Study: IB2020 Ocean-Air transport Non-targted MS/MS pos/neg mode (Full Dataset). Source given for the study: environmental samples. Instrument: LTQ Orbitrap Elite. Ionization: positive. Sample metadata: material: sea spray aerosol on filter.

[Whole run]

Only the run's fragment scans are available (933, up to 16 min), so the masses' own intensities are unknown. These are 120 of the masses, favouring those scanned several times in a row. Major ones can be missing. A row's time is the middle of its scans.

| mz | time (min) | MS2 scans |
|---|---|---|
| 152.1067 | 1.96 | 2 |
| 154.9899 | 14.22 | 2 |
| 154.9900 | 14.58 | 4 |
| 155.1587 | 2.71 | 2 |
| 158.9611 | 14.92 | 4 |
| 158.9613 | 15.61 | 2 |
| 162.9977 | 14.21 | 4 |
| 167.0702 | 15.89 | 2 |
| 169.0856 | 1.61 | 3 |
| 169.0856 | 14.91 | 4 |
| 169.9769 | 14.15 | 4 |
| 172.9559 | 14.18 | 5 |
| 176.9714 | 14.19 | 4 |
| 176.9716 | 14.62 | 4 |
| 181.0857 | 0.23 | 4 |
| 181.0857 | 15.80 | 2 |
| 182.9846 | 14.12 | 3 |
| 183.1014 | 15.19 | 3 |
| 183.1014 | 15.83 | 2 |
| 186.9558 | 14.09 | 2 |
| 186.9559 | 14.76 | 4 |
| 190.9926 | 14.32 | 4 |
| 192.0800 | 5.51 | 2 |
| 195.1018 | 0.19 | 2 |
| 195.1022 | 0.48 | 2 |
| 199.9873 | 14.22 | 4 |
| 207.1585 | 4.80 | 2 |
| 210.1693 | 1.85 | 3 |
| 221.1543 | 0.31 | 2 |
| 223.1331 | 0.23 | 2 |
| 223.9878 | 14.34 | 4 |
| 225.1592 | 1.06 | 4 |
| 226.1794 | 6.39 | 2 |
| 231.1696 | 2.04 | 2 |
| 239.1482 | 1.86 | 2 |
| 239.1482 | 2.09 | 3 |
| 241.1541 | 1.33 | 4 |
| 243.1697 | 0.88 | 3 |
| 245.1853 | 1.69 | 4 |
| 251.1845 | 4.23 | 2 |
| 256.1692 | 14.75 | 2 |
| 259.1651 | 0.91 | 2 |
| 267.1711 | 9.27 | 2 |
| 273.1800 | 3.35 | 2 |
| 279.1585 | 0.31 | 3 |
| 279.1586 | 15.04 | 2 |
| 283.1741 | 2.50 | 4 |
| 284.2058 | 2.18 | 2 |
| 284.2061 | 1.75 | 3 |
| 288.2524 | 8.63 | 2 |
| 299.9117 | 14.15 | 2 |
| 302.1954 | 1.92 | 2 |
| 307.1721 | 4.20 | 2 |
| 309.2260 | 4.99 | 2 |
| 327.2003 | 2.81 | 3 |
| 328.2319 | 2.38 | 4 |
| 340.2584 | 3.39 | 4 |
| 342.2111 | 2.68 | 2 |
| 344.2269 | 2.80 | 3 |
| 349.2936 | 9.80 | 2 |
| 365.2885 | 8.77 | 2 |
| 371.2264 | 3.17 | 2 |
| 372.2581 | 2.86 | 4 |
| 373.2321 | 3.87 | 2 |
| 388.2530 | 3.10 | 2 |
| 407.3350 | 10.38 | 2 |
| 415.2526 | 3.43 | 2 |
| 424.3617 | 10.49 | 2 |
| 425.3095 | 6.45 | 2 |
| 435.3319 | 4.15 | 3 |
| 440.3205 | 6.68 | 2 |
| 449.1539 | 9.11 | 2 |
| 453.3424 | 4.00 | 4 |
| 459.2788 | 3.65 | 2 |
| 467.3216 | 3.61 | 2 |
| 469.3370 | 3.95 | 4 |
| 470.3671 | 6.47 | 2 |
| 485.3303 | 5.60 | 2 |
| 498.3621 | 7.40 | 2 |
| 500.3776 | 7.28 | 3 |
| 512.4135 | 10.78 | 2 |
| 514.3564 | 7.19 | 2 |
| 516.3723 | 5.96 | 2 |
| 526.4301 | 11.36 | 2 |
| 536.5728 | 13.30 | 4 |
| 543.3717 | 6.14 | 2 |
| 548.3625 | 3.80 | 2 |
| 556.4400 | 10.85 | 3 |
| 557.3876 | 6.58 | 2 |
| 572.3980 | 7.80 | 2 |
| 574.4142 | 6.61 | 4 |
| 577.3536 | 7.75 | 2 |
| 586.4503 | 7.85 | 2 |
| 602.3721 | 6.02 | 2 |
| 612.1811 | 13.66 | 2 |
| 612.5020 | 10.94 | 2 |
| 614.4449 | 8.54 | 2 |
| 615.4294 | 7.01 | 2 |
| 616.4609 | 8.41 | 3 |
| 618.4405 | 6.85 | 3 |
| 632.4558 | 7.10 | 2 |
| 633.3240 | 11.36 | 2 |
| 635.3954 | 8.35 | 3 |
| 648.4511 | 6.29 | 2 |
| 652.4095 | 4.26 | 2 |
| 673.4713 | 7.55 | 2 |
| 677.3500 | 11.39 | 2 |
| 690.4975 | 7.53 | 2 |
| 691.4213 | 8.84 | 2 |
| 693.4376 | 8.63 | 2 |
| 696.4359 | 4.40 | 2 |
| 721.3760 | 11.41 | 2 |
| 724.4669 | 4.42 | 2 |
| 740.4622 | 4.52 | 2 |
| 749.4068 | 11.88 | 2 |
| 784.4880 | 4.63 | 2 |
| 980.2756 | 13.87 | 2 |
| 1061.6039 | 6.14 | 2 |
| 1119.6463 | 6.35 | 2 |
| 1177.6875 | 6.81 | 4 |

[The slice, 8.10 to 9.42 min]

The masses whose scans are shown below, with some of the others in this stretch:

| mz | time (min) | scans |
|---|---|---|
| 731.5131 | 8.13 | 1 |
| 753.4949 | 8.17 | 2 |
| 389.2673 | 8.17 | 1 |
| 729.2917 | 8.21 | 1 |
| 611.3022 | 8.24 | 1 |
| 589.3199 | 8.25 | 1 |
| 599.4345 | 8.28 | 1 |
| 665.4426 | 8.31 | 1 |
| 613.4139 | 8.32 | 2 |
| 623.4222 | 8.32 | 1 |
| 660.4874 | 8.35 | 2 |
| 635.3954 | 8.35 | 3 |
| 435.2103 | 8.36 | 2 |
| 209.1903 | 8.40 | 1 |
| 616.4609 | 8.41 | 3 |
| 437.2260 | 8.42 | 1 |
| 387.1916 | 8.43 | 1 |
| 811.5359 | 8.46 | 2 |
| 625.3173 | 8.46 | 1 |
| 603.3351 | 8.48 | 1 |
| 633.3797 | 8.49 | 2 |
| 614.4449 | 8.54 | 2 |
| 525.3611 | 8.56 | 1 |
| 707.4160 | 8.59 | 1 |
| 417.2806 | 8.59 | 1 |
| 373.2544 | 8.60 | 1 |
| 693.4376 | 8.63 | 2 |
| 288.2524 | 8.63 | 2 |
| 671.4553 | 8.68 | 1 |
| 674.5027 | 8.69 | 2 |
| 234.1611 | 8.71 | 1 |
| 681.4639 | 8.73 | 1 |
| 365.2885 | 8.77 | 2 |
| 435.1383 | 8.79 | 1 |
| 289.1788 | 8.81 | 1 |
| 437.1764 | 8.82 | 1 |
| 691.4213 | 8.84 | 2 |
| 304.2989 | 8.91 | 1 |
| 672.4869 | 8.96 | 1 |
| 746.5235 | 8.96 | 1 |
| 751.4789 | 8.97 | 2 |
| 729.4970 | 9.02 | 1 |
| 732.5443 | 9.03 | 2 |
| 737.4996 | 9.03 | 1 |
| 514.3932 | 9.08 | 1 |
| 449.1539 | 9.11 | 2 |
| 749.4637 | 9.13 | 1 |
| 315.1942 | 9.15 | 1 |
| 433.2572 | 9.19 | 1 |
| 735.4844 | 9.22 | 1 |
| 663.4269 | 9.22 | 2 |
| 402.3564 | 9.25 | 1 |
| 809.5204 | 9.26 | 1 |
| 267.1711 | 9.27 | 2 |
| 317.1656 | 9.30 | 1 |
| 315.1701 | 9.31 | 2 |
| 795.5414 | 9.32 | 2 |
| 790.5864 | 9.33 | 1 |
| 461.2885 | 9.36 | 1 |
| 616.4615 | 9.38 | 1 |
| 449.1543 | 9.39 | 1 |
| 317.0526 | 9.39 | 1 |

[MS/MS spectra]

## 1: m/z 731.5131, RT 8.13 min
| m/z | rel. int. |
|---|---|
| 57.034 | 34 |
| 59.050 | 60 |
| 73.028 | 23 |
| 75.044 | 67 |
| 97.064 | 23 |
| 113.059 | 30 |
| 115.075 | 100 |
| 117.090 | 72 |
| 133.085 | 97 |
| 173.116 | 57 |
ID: C36H75O14+; most likely C36H74O14 as [M+H]+. No structure assigned.
Peak assignments:
57.034: C3H5O+
59.050: C3H7O+
73.028: C3H5O2+
75.044: C3H7O2+
97.064: C6H9O+
113.059: C6H9O2+
115.075: C6H11O2+
117.090: C6H13O2+
133.085: C6H13O3+
173.116: C9H17O3+

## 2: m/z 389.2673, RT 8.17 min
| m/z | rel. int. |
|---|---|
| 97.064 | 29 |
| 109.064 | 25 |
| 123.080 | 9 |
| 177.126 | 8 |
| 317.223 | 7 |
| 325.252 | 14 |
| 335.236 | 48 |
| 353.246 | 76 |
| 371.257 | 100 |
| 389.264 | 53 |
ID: Tentatively 12beta-Hydroxy-3-oxochol-4-en-24-oic Acid, CC(CCC(=O)O)C1CCC2C3CCC4=CC(=O)CCC4(C)C3CC(O)C12C or a related isomer (C24H36O4, [M+H]+). Class: Steroids and steroid derivatives.
Structure candidates for C24H36O4 [M+H]+, most likely first:
12beta-Hydroxy-3-oxochol-4-en-24-oic Acid, CC(CCC(=O)O)C1CCC2C3CCC4=CC(=O)CCC4(C)C3CC(O)C12C: 0.34
6beta-Hydroxy-3-oxochol-4-en-24-oic Acid, CC(CCC(=O)O)C1CCC2C3CC(O)C4=CC(=O)CCC4(C)C3CCC12C: 0.05
not listed: 0.61
Peak assignments:
97.064: C6H9O+
109.064: C7H9O+
123.080: C8H11O+
177.126: C12H17O+
335.236: C24H31O+
353.246: C24H33O2+
371.257: C24H35O3+
389.264: C24H37O4+ precursor

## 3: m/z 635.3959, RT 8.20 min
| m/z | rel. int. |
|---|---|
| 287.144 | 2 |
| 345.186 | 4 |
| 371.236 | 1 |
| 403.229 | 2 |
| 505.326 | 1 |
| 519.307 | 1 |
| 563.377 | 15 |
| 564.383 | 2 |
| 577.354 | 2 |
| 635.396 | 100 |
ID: Tentative composition C30H60NaO12+. Another ion of the same compound would help confirm this.
Peak assignments:
345.186: C15H30NaO7+
403.229: C18H36NaO8+
563.377: C29H55O10+
577.354: C27H54NaO11+
635.396: C30H60NaO12+ precursor

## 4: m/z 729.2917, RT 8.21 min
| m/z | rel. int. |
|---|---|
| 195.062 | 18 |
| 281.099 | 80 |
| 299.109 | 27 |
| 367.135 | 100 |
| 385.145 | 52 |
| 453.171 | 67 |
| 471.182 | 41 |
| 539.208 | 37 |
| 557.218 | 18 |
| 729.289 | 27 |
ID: C32H50NaO17+; most likely C32H50O17 as [M+Na]+. No structure assigned. Class: Carboxylic acids and derivatives.
Structure candidates for C32H50O17 [M+Na]+, most likely first:
CC(O)CC(=O)OC(C)CC(=O)OC(C)CC(=O)OC(C)CC(=O)OC(C)CC(=O)OC(C)CC(=O)OC(C)CC(=O)OC(C)CC(=O)O (in silico): 0.23
not listed: 0.77
Peak assignments:
195.062: C8H12NaO4+
281.099: C12H18NaO6+
299.109: C12H20NaO7+
367.135: C16H24NaO8+
385.145: C16H26NaO9+
453.171: C20H30NaO10+
471.182: C20H32NaO11+
539.208: C24H36NaO12+
557.218: C24H38NaO13+
729.289: C32H50NaO17+ precursor

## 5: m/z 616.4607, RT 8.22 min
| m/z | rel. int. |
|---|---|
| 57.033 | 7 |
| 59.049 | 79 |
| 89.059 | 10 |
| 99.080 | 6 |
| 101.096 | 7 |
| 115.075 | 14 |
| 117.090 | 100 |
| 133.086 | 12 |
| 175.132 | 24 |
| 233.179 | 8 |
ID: [M+NH4]+ of C30H62O11, probably PPG (10), CC(O)COC(C)COC(C)COC(C)COC(C)COC(C)COC(C)COC(C)COC(C)COC(C)CO. Class: Organooxygen compounds.
Structure candidates for C30H62O11 [M+NH4]+, most likely first:
PPG (10), CC(O)COC(C)COC(C)COC(C)COC(C)COC(C)COC(C)COC(C)COC(C)COC(C)CO: 0.79
CC(O)COC(C)COC(C)COC(C)COC(C)COCC(C)OCC(C)OCC(C)OCC(C)OCC(C)O: 0.06
not listed: 0.15
Peak assignments:
57.033: C3H5O+
59.049: C3H7O+
89.059: C4H9O2+ from *COC(C)CO
99.080: C6H11O+
101.096: C6H13O+
115.075: C6H11O2+
117.090: C6H13O2+
133.086: C6H13O3+
175.132: C9H19O3+

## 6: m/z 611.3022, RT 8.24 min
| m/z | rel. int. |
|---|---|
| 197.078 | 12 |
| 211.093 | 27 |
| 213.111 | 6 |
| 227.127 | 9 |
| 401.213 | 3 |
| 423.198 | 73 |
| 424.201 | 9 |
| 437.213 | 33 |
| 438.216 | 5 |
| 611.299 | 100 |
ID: Tentative composition C29H48NaO12+.
Peak assignments:
197.078: C8H14NaO4+
211.093: C9H16NaO4+
213.111: C11H17O4+
227.127: C12H19O4+
401.213: C18H34NaO8+
423.198: C20H32NaO8+
437.213: C21H34NaO8+
611.299: C29H48NaO12+ precursor

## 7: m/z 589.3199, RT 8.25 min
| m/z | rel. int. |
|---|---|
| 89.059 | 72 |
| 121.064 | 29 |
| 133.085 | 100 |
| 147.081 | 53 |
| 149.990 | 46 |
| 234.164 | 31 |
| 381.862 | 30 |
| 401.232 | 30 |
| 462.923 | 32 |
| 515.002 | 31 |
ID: Tentative composition C29H49O12+.
Peak assignments:
89.059: C4H9O2+
121.064: C8H9O+
133.085: C6H13O3+
147.081: C10H11O+

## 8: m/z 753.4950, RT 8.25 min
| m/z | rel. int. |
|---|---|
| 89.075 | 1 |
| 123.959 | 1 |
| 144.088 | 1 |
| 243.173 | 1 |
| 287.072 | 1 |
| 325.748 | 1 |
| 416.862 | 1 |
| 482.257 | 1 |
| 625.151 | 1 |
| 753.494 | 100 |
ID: Elutes with scan 1, and the two masses fit one molecule, C36H74O14, as [M+H]+ there and [M+Na]+ here. That would make the ion C36H74NaO14+.

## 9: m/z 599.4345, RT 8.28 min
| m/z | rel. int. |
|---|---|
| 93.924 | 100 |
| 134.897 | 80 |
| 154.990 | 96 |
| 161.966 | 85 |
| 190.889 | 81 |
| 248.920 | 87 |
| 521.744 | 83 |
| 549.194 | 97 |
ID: Tentative composition C30H63O11+. This scan alone may not settle the call.

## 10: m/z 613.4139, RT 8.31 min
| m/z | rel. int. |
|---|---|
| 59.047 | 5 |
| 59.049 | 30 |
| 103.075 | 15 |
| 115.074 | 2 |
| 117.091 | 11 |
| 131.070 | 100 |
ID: Composition C30H61O12+; not identified further.
Peak assignments:
59.049: C3H7O+
103.075: C5H11O2+
117.091: C6H13O2+
131.070: C6H11O3+

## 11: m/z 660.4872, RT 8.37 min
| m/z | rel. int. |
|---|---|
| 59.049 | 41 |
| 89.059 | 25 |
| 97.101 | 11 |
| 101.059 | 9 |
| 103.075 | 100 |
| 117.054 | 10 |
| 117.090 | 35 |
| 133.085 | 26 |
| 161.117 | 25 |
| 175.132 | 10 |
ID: Tentatively CCCCCCCCOCCCCOCCOCCOCCOCCOCCOCCOCCOCCOCCOCCO or a related isomer (C32H66O12, [M+NH4]+). Class: Organooxygen compounds.
Peak assignments:
59.049: C3H7O+
89.059: C4H9O2+
97.101: C7H13+
101.059: C5H9O2+
103.075: C5H11O2+
117.054: C5H9O3+
117.090: C6H13O2+
133.085: C6H13O3+
161.117: C8H17O3+
175.132: C9H19O3+

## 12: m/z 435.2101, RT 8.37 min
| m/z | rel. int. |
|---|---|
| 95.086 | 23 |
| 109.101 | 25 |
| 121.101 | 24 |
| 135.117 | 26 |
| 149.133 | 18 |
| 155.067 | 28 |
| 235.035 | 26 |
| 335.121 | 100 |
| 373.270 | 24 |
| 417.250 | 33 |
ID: C18H37NaO8P+; most likely C18H37O8P as [M+Na]+. No structure assigned. Class: Organic phosphoric acids and derivatives. This scan alone may not settle the call.
Structure candidates for C18H37O8P [M+Na]+, most likely first:
bis(2-butoxyethyl) 2-(4-oxobutoxy)ethyl phosphate, CCCCOCCOP(=O)(OCCOCCCC)OCCOCCCC=O: 0.23
not listed: 0.77
Peak assignments:
95.086: C7H11+
109.101: C8H13+
121.101: C9H13+
135.117: C10H15+
149.133: C11H17+
155.067: C6H12NaO3+
335.121: C12H25NaO7P+

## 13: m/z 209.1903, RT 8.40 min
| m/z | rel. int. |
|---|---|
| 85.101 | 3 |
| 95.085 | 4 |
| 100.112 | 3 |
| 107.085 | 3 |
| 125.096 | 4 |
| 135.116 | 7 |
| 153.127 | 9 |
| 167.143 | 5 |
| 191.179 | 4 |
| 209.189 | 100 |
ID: Composition C14H25O+; not identified further.
Peak assignments:
85.101: C6H13+
95.085: C7H11+
107.085: C8H11+
125.096: C8H13O+
135.116: C10H15+
153.127: C10H17O+
167.143: C11H19O+
191.179: C14H23+
209.189: C14H25O+ precursor

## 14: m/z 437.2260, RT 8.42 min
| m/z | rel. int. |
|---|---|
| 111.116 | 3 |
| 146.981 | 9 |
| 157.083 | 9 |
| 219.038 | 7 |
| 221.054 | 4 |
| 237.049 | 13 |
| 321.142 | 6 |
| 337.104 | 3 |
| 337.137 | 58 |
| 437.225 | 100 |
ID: C18H39NaO8P+; most likely C18H39O8P as [M+Na]+. No structure assigned. Class: Organic phosphoric acids and derivatives.
Structure candidates for C18H39O8P [M+Na]+, most likely first:
bis(2-butoxyethyl) 2-(4-hydroxybutoxy)ethyl phosphate, CCCCOCCOP(=O)(OCCOCCCC)OCCOCCCCO: 0.36
bis(2-butoxyethyl) 2-(3-hydroxybutoxy)ethyl phosphate, CCCCOCCOP(=O)(OCCOCCCC)OCCOCCC(C)O: 0.25
bis(2-butoxyethyl) 2-(2-hydroxybutoxy)ethyl phosphate, CCCCOCCOP(=O)(OCCOCCCC)OCCOCC(O)CC (in silico): 0.04
not listed: 0.35
Peak assignments:
111.116: C8H15+
146.981: C2H5NaO4P+
157.083: C6H14NaO3+
219.038: C6H13NaO5P+
221.054: C6H15NaO5P+
237.049: C6H15NaO6P+
321.142: C12H27NaO6P+
337.137: C12H27NaO7P+
437.225: C18H39NaO8P+ precursor

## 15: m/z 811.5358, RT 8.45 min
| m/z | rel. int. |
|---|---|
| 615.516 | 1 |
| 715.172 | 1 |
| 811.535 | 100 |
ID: Tentative composition C39H80NaO15+. Another ion of the same compound would help confirm this.
Peak assignments:
615.516: C36H71O7+
811.535: C39H80NaO15+ precursor

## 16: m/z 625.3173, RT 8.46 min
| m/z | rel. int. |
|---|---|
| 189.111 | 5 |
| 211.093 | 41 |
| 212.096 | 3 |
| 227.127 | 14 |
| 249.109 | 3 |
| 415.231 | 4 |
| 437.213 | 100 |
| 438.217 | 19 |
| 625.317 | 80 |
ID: Tentative composition C30H50NaO12+.
Peak assignments:
189.111: C9H17O4+
211.093: C9H16NaO4+
227.127: C12H19O4+
415.231: C21H35O8+
437.213: C21H34NaO8+
625.317: C30H50NaO12+ precursor

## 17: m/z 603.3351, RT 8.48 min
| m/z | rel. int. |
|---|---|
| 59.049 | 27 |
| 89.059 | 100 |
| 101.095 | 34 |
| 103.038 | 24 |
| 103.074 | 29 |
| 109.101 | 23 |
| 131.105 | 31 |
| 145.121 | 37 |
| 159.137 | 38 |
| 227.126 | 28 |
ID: Tentative composition C30H51O12+. This scan alone may not settle the call.
Peak assignments:
59.049: C3H7O+
89.059: C4H9O2+
101.095: C6H13O+
103.038: C4H7O3+
103.074: C5H11O2+
109.101: C8H13+
131.105: C7H15O2+
145.121: C8H17O2+
159.137: C9H19O2+
227.126: C12H19O4+

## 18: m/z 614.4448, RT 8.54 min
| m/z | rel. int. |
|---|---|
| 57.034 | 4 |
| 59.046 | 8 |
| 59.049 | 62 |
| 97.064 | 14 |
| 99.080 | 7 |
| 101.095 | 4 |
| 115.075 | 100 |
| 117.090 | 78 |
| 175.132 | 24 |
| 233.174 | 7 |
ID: C30H64NO11+; most likely C30H60O11 as [M+NH4]+. No structure assigned. Class: Organooxygen compounds.
Structure candidates for C30H60O11 [M+NH4]+, most likely first:
CC(O)COC(C)COC(C)COC(C)COC(C)COC(C)COC(C)COC(C)COC(C)COCC1CO1 (in silico): 0.13
not listed: 0.87
Peak assignments:
57.034: C3H5O+
59.049: C3H7O+
97.064: C6H9O+
99.080: C6H11O+
115.075: C6H11O2+
117.090: C6H13O2+
175.132: C9H19O3+
233.174: C12H25O4+

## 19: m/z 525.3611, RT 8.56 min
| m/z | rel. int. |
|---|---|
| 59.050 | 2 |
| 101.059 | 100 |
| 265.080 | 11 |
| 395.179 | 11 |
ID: Tentative composition C26H53O10+. Another ion of the same compound would help confirm this.
Peak assignments:
101.059: C5H9O2+

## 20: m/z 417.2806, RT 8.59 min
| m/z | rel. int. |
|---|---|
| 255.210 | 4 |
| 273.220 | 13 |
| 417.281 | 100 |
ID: C20H42NaO7+; most likely C20H42O7 as [M+Na]+. No structure assigned. Class: Organooxygen compounds. Another ion of the same compound would help confirm this.
Peak assignments:
273.220: C19H29O+
417.281: C20H42NaO7+ precursor

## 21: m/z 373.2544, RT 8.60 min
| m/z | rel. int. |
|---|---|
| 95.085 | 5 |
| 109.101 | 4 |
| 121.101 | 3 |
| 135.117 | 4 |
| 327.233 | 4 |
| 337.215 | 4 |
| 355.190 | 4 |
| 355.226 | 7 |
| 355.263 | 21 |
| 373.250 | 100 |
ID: Fragments with one fitting formula: 135.117 C10H15+, 121.101 C9H13+, 109.101 C8H13+, 95.085 C7H11+.

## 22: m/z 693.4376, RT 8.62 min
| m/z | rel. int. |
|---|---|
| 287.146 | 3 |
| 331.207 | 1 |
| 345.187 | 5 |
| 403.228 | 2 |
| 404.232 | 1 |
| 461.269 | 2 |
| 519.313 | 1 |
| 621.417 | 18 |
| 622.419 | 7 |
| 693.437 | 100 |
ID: C33H66NaO13+; most likely C33H66O13 as [M+Na]+. No structure assigned. Another ion of the same compound would help confirm this.
Peak assignments:
287.146: C12H24NaO6+
331.207: C15H32NaO6+
345.187: C15H30NaO7+
403.228: C18H36NaO8+
693.437: C33H66NaO13+ precursor

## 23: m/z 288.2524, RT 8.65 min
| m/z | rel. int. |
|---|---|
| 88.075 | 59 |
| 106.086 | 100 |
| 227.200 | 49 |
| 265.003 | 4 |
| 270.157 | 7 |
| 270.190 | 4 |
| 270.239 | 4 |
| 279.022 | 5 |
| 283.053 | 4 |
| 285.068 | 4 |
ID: [M+H]+, C16H33NO3, CCCCCCCCCCCC(=O)N(CCO)CCO, Lauryl diethanolamide [level 2] Chain isomers are possible. Compound class: Fatty Acyls.
Peak assignments:
88.075: C4H10NO+
106.086: C4H12NO2+
227.200: C14H27O2+

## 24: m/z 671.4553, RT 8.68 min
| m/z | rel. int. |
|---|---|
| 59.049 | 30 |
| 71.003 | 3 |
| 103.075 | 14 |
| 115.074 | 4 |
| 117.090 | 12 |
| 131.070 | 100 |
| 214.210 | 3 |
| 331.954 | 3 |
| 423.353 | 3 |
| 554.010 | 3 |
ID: Elutes with scan 22, and the two masses fit one molecule, C33H66O13, as [M+Na]+ there and [M+H]+ here. So this ion is probably C33H67O13+.
Peak assignments:
59.049: C3H7O+
103.075: C5H11O2+
115.074: C6H11O2+
117.090: C6H13O2+
131.070: C6H11O3+

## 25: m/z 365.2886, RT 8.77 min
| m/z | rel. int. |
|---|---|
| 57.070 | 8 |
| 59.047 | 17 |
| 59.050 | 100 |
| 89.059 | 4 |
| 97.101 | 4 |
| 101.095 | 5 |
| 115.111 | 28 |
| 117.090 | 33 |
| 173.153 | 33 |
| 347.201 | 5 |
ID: C19H41O6+; most likely C19H40O6 as [M+H]+. No structure assigned. Class: Organooxygen compounds.
Structure candidates for C19H40O6 [M+H]+, most likely first:
5,8,11,14-tetramethyl-4,7,10,13,16-pentaoxaicosan-2-ol, CCCCOCC(C)OCC(C)OCC(C)OCC(C)OCC(C)O: 0.11
CCCCOC(C)COC(C)COC(C)COC(C)COC(C)CO: 0.10
CC(C)COC(C)COC(C)COC(C)COC(C)COC(C)CO: 0.05
not listed: 0.74
Peak assignments:
57.070: C4H9+
59.050: C3H7O+
101.095: C6H13O+
115.111: C7H15O+
117.090: C6H13O2+
173.153: C10H21O2+

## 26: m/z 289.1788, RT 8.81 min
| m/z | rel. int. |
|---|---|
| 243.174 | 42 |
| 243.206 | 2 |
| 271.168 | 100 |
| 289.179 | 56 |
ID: C18H25O3+; most likely C18H24O3 as [M+H]+. No structure assigned.
Peak assignments:
243.174: C17H23O+
271.168: C18H23O2+
289.179: C18H25O3+ precursor

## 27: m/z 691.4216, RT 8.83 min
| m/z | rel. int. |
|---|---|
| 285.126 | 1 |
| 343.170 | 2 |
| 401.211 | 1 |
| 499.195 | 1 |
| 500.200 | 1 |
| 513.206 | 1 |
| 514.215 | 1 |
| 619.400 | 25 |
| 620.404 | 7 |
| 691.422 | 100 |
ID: C33H64NaO13+; most likely C33H64O13 as [M+Na]+. No structure assigned. Another ion of the same compound would help confirm this.
Peak assignments:
285.126: C21H17O+
619.400: C30H60NaO11+
691.422: C33H64NaO13+ precursor

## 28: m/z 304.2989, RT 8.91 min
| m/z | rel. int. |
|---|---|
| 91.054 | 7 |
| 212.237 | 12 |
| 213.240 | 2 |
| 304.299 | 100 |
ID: [M]+ of C21H38N: Benzododecinium, CCCCCCCCCCCC[N+](C)(C)Cc1ccccc1, or an isomer much like it. Class: Benzene and substituted derivatives.
Peak assignments:
91.054: C7H7+
212.237: C14H30N+
304.299: C21H38N+ precursor

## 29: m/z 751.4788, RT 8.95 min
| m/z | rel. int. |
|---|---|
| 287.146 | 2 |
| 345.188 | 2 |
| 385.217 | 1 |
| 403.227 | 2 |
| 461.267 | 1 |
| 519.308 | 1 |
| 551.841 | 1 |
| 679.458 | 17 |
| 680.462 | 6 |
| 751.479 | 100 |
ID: Tentative composition C44H68N2O6P+. This scan alone may not settle the call.
Peak assignments:
679.458: C41H64N2O4P+
751.479: C44H68N2O6P+ precursor

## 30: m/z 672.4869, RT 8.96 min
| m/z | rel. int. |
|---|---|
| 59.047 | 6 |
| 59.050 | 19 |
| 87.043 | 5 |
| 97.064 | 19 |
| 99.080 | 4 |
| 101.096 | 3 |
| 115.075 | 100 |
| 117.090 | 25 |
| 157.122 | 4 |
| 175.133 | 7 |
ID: C33H70NO12+; most likely C33H66O12 as [M+NH4]+. No structure assigned. Class: Organooxygen compounds.
Structure candidates, most likely first:
CC(O)COC(C)COC(C)COC(C)COC(C)COC(C)COC(C)COC(C)COC(C)COC(C)COCC1CO1 as [M+NH4]+ (in silico): 0.15
CC(O)COC(C)COC(C)COCCN(CCOCC(C)OCC(C)OCC(C)O)CCOC(C)COC(C)COC(C)CO as [M+H]+: 0.13
not listed: 0.72
Peak assignments:
59.050: C3H7O+
87.043: C4H7O2+
97.064: C6H9O+
99.080: C6H11O+
115.075: C6H11O2+
117.090: C6H13O2+
175.133: C9H19O3+

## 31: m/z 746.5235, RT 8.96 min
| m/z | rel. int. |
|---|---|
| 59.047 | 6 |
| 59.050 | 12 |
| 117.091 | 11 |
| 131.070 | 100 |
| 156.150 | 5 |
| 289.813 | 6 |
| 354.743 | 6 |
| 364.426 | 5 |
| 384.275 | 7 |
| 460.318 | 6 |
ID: C36H76NO14+; most likely C36H72O14 as [M+NH4]+. No structure assigned. Class: Organooxygen compounds. This scan alone may not settle the call.
Structure candidates for C36H72O14 [M+NH4]+, most likely first:
CC(O)COC(C)COC(C)COC(C)COC(C)COC(C)COC(C)COC(C)COC(C)COC(C)COC(C)COCCC(=O)O: 0.13
not listed: 0.87
Peak assignments:
59.050: C3H7O+
117.091: C6H13O2+
131.070: C6H11O3+

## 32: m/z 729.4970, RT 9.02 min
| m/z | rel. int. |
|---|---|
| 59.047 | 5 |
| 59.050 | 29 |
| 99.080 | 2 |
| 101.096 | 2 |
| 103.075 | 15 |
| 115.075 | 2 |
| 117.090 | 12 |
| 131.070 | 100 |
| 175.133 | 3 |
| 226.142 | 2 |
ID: Appears at about the same time as scan 31, and together they fit one molecule, C36H72O14, as [M+NH4]+ there and [M+H]+ here. So this ion is probably C36H73O14+.
Peak assignments:
59.050: C3H7O+
103.075: C5H11O2+
117.090: C6H13O2+
131.070: C6H11O3+

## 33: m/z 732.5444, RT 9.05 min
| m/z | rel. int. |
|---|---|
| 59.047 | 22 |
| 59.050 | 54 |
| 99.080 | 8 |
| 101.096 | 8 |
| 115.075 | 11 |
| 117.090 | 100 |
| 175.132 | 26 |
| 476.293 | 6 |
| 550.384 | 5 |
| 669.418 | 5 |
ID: [M+NH4]+ of C36H74O13, probably PPG (12), CC(O)COC(C)COC(C)COC(C)COC(C)COC(C)COC(C)COC(C)COC(C)COC(C)COC(C)COC(C)CO. Class: Organooxygen compounds. This scan alone may not settle the call.
Structure candidates for C36H74O13 [M+NH4]+, most likely first:
PPG (12), CC(O)COC(C)COC(C)COC(C)COC(C)COC(C)COC(C)COC(C)COC(C)COC(C)COC(C)COC(C)CO: 0.78
not listed: 0.22
Peak assignments:
59.050: C3H7O+
99.080: C6H11O+
101.096: C6H13O+
115.075: C6H11O2+
117.090: C6H13O2+
175.132: C9H19O3+

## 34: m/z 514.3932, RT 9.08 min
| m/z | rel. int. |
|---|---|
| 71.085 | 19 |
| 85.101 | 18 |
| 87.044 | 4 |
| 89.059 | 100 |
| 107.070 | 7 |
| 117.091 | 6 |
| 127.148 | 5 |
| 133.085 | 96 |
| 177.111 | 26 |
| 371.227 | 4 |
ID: C25H56NO9+; most likely C25H52O9 as [M+NH4]+. No structure assigned. Class: Organooxygen compounds.
Structure candidates for C25H52O9 [M+NH4]+, most likely first:
CCCCCCCCCOCCOCCOCCOCCOCCOCCOCCOCCO: 0.46
CC(C)CCCCCCOCCOCCOCCOCCOCCOCCOCCOCCO (in silico): 0.03
not listed: 0.51
Peak assignments:
71.085: C5H11+
85.101: C6H13+
87.044: C4H7O2+
89.059: C4H9O2+
107.070: C4H11O3+
117.091: C6H13O2+
127.148: C9H19+
133.085: C6H13O3+
177.111: C8H17O4+
371.227: C16H35O9+

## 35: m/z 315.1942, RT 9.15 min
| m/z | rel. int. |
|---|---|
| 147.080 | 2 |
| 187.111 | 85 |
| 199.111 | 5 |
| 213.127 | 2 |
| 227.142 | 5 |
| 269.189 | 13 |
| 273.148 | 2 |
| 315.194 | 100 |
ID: Putatively 1,4a-dimethyl-9-oxo-7-propan-2-yl-3,4,10,10a-tetrahydro-2H-phenanthrene-1-carboxylic acid (C20H26O3, [M+H]+): CC(C)c1ccc2c(c1)C(=O)CC1C(C)(C(=O)O)CCCC21C. Class: Lipids and lipid-like molecules > Prenol lipids.
Peak assignments:
147.080: C10H11O+
187.111: C13H15O+
199.111: C14H15O+
213.127: C15H17O+
227.142: C16H19O+
269.189: C19H25O+
273.148: C17H21O3+
315.194: C20H27O3+ precursor

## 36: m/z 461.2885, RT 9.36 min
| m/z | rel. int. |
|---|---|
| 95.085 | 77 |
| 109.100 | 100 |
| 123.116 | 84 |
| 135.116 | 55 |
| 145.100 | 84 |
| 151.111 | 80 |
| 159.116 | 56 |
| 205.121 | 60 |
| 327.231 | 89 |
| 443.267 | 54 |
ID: Composition C27H41O6+; not identified further.
Peak assignments:
95.085: C7H11+
109.100: C8H13+
123.116: C9H15+
135.116: C10H15+
145.100: C11H13+
151.111: C10H15O+
159.116: C12H15+
205.121: C13H17O2+
327.231: C22H31O2+

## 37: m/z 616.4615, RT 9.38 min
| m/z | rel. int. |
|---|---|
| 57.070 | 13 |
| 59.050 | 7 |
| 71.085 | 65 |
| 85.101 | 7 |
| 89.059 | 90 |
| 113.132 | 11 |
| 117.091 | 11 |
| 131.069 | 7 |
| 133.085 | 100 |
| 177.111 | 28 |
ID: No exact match. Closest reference: Polidocanol, CCCCCCCCCCCCOCCOCCOCCOCCOCCOCCOCCOCCOCCO ([M+NH4]+ 600.4681), shifted by +15.9949 (+O). 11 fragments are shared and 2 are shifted. So [M+NH4]+ of C30H62O11. Reads as an extra oxygen (hydroxylated or oxidized form). The link is tentative.
Peak assignments:
57.070: C4H9+
59.050: C3H7O+
71.085: C5H11+
85.101: C6H13+
89.059: C4H9O2+
113.132: C8H17+
117.091: C6H13O2+
131.069: C6H11O3+
133.085: C6H13O3+
177.111: C8H17O4+

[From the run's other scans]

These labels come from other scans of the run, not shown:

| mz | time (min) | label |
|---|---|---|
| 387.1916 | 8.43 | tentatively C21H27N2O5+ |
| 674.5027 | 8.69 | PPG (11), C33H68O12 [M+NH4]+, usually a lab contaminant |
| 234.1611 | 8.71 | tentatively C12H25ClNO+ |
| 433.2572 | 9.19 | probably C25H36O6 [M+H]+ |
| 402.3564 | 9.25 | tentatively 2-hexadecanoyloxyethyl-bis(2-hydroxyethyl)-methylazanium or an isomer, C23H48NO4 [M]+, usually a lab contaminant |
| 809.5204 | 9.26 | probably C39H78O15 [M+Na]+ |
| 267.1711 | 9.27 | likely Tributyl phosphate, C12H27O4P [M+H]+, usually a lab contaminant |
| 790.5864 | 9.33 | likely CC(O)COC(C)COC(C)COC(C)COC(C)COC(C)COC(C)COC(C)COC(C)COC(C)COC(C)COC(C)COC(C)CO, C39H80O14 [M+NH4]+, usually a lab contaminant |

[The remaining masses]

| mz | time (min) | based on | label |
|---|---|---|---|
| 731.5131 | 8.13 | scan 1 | probably C36H74O14 [M+H]+ |
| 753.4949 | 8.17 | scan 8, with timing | probably [M+Na]+ of the molecule that gives 731.5131 (C36H74O14) |
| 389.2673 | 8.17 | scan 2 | tentatively 12beta-Hydroxy-3-oxochol-4-en-24-oic Acid or an isomer, C24H36O4 [M+H]+ |
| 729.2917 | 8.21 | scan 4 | probably C32H50O17 [M+Na]+ |
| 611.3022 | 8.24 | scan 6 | tentatively C29H48NaO12+ |
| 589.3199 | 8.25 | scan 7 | tentatively C29H49O12+ |
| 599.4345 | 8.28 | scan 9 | tentatively C30H63O11+ |
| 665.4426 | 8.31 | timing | probably [M+Na]+ of the molecule that gives 660.4874 (tentatively CCCCCCCCOCCCCOCCOCCOCCOCCOCCOCCOCCOCCOCCOCCO or an isomer), usually a lab contaminant |
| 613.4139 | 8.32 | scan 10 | C30H61O12+ |
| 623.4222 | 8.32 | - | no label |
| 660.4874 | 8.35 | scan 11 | tentatively CCCCCCCCOCCCCOCCOCCOCCOCCOCCOCCOCCOCCOCCOCCO or an isomer, C32H66O12 [M+NH4]+, usually a lab contaminant |
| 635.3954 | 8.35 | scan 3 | tentatively C30H60NaO12+ |
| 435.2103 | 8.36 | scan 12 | probably C18H37O8P [M+Na]+ |
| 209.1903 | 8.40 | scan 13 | C14H25O+ |
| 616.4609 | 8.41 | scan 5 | likely PPG (10), C30H62O11 [M+NH4]+, usually a lab contaminant |
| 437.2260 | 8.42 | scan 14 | probably C18H39O8P [M+Na]+ |
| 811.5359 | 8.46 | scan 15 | tentatively C39H80NaO15+ |
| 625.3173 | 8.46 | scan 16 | tentatively C30H50NaO12+ |
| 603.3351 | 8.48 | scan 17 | tentatively C30H51O12+ |
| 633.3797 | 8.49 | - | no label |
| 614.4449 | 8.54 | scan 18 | probably C30H60O11 [M+NH4]+ |
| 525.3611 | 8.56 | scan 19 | tentatively C26H53O10+ |
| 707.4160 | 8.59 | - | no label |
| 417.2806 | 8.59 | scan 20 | probably C20H42O7 [M+Na]+ |
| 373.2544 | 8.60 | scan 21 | no label |
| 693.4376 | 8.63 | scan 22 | probably C33H66O13 [M+Na]+ |
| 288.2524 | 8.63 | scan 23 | putatively Lauryl diethanolamide or an isomer, C16H33NO3 [M+H]+, usually a lab contaminant |
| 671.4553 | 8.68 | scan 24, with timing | probably [M+H]+ of the molecule that gives 693.4376 (C33H66O13) |
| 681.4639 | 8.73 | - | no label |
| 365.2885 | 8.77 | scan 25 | probably C19H40O6 [M+H]+ |
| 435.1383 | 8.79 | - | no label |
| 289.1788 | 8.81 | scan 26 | probably C18H24O3 [M+H]+ |
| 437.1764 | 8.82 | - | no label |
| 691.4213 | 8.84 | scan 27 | probably C33H64O13 [M+Na]+ |
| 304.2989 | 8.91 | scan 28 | Benzododecinium or an isomer, C21H38N [M]+, usually a lab contaminant |
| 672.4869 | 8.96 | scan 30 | probably C33H66O12 [M+NH4]+ |
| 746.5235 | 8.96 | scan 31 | probably C36H72O14 [M+NH4]+ |
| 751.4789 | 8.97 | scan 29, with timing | tentatively C44H68N2O6P+, though it may just be [M+Na]+ of the molecule that gives 746.5235 (C36H72O14) |
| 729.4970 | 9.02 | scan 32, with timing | probably [M+H]+ of the molecule that gives 746.5235 (C36H72O14) |
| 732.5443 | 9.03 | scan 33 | likely PPG (12), C36H74O13 [M+NH4]+, usually a lab contaminant |
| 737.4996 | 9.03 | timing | probably [M+Na]+ of the molecule that gives 732.5443 (likely PPG (12)), usually a lab contaminant |
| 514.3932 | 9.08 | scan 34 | probably C25H52O9 [M+NH4]+ |
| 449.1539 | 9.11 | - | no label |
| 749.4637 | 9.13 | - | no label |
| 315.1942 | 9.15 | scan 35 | putatively 1,4a-dimethyl-9-oxo-7-propan-2-yl-3,4,10,10a-tetrahydro-2H-phenanthrene-1-carboxylic acid, C20H26O3 [M+H]+ |
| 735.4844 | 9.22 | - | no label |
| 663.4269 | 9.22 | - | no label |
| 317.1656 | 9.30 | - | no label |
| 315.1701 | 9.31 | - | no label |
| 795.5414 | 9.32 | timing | probably [M+Na]+ of the molecule that gives 790.5864 (C39H80O14), usually a lab contaminant |
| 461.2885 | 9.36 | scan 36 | C27H41O6+ |
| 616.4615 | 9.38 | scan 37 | probably C30H62O11 [M+NH4]+ |
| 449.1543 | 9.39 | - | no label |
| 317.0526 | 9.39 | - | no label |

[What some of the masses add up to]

- At 8.13 min, 2 masses probably come from one molecule, C36H74O14: 731.5131 [M+H]+ and 753.4949 [M+Na]+.
- At 8.35 min, 2 masses probably come from one molecule, tentatively CCCCCCCCOCCCCOCCOCCOCCOCCOCCOCCOCCOCCOCCOCCO or an isomer (C32H66O12), usually a lab contaminant: 660.4874 [M+NH4]+ and 665.4426 [M+Na]+.
- At 8.63 min, 2 masses probably come from one molecule, C33H66O13: 693.4376 [M+Na]+ and 671.4553 [M+H]+.
- At 8.96 min, 2 masses probably come from one molecule, C36H72O14: 746.5235 [M+NH4]+ and 729.4970 [M+H]+.
- At 9.03 min, 2 masses probably come from one molecule, likely PPG (12) (C36H74O13), usually a lab contaminant: 732.5443 [M+NH4]+ and 737.4996 [M+Na]+.
- At 9.33 min, 2 masses probably come from one molecule, likely CC(O)COC(C)COC(C)COC(C)COC(C)COC(C)COC(C)COC(C)COC(C)COC(C)COC(C)COC(C)COC(C)CO (C39H80O14), usually a lab contaminant: 790.5864 [M+NH4]+ and 795.5414 [M+Na]+.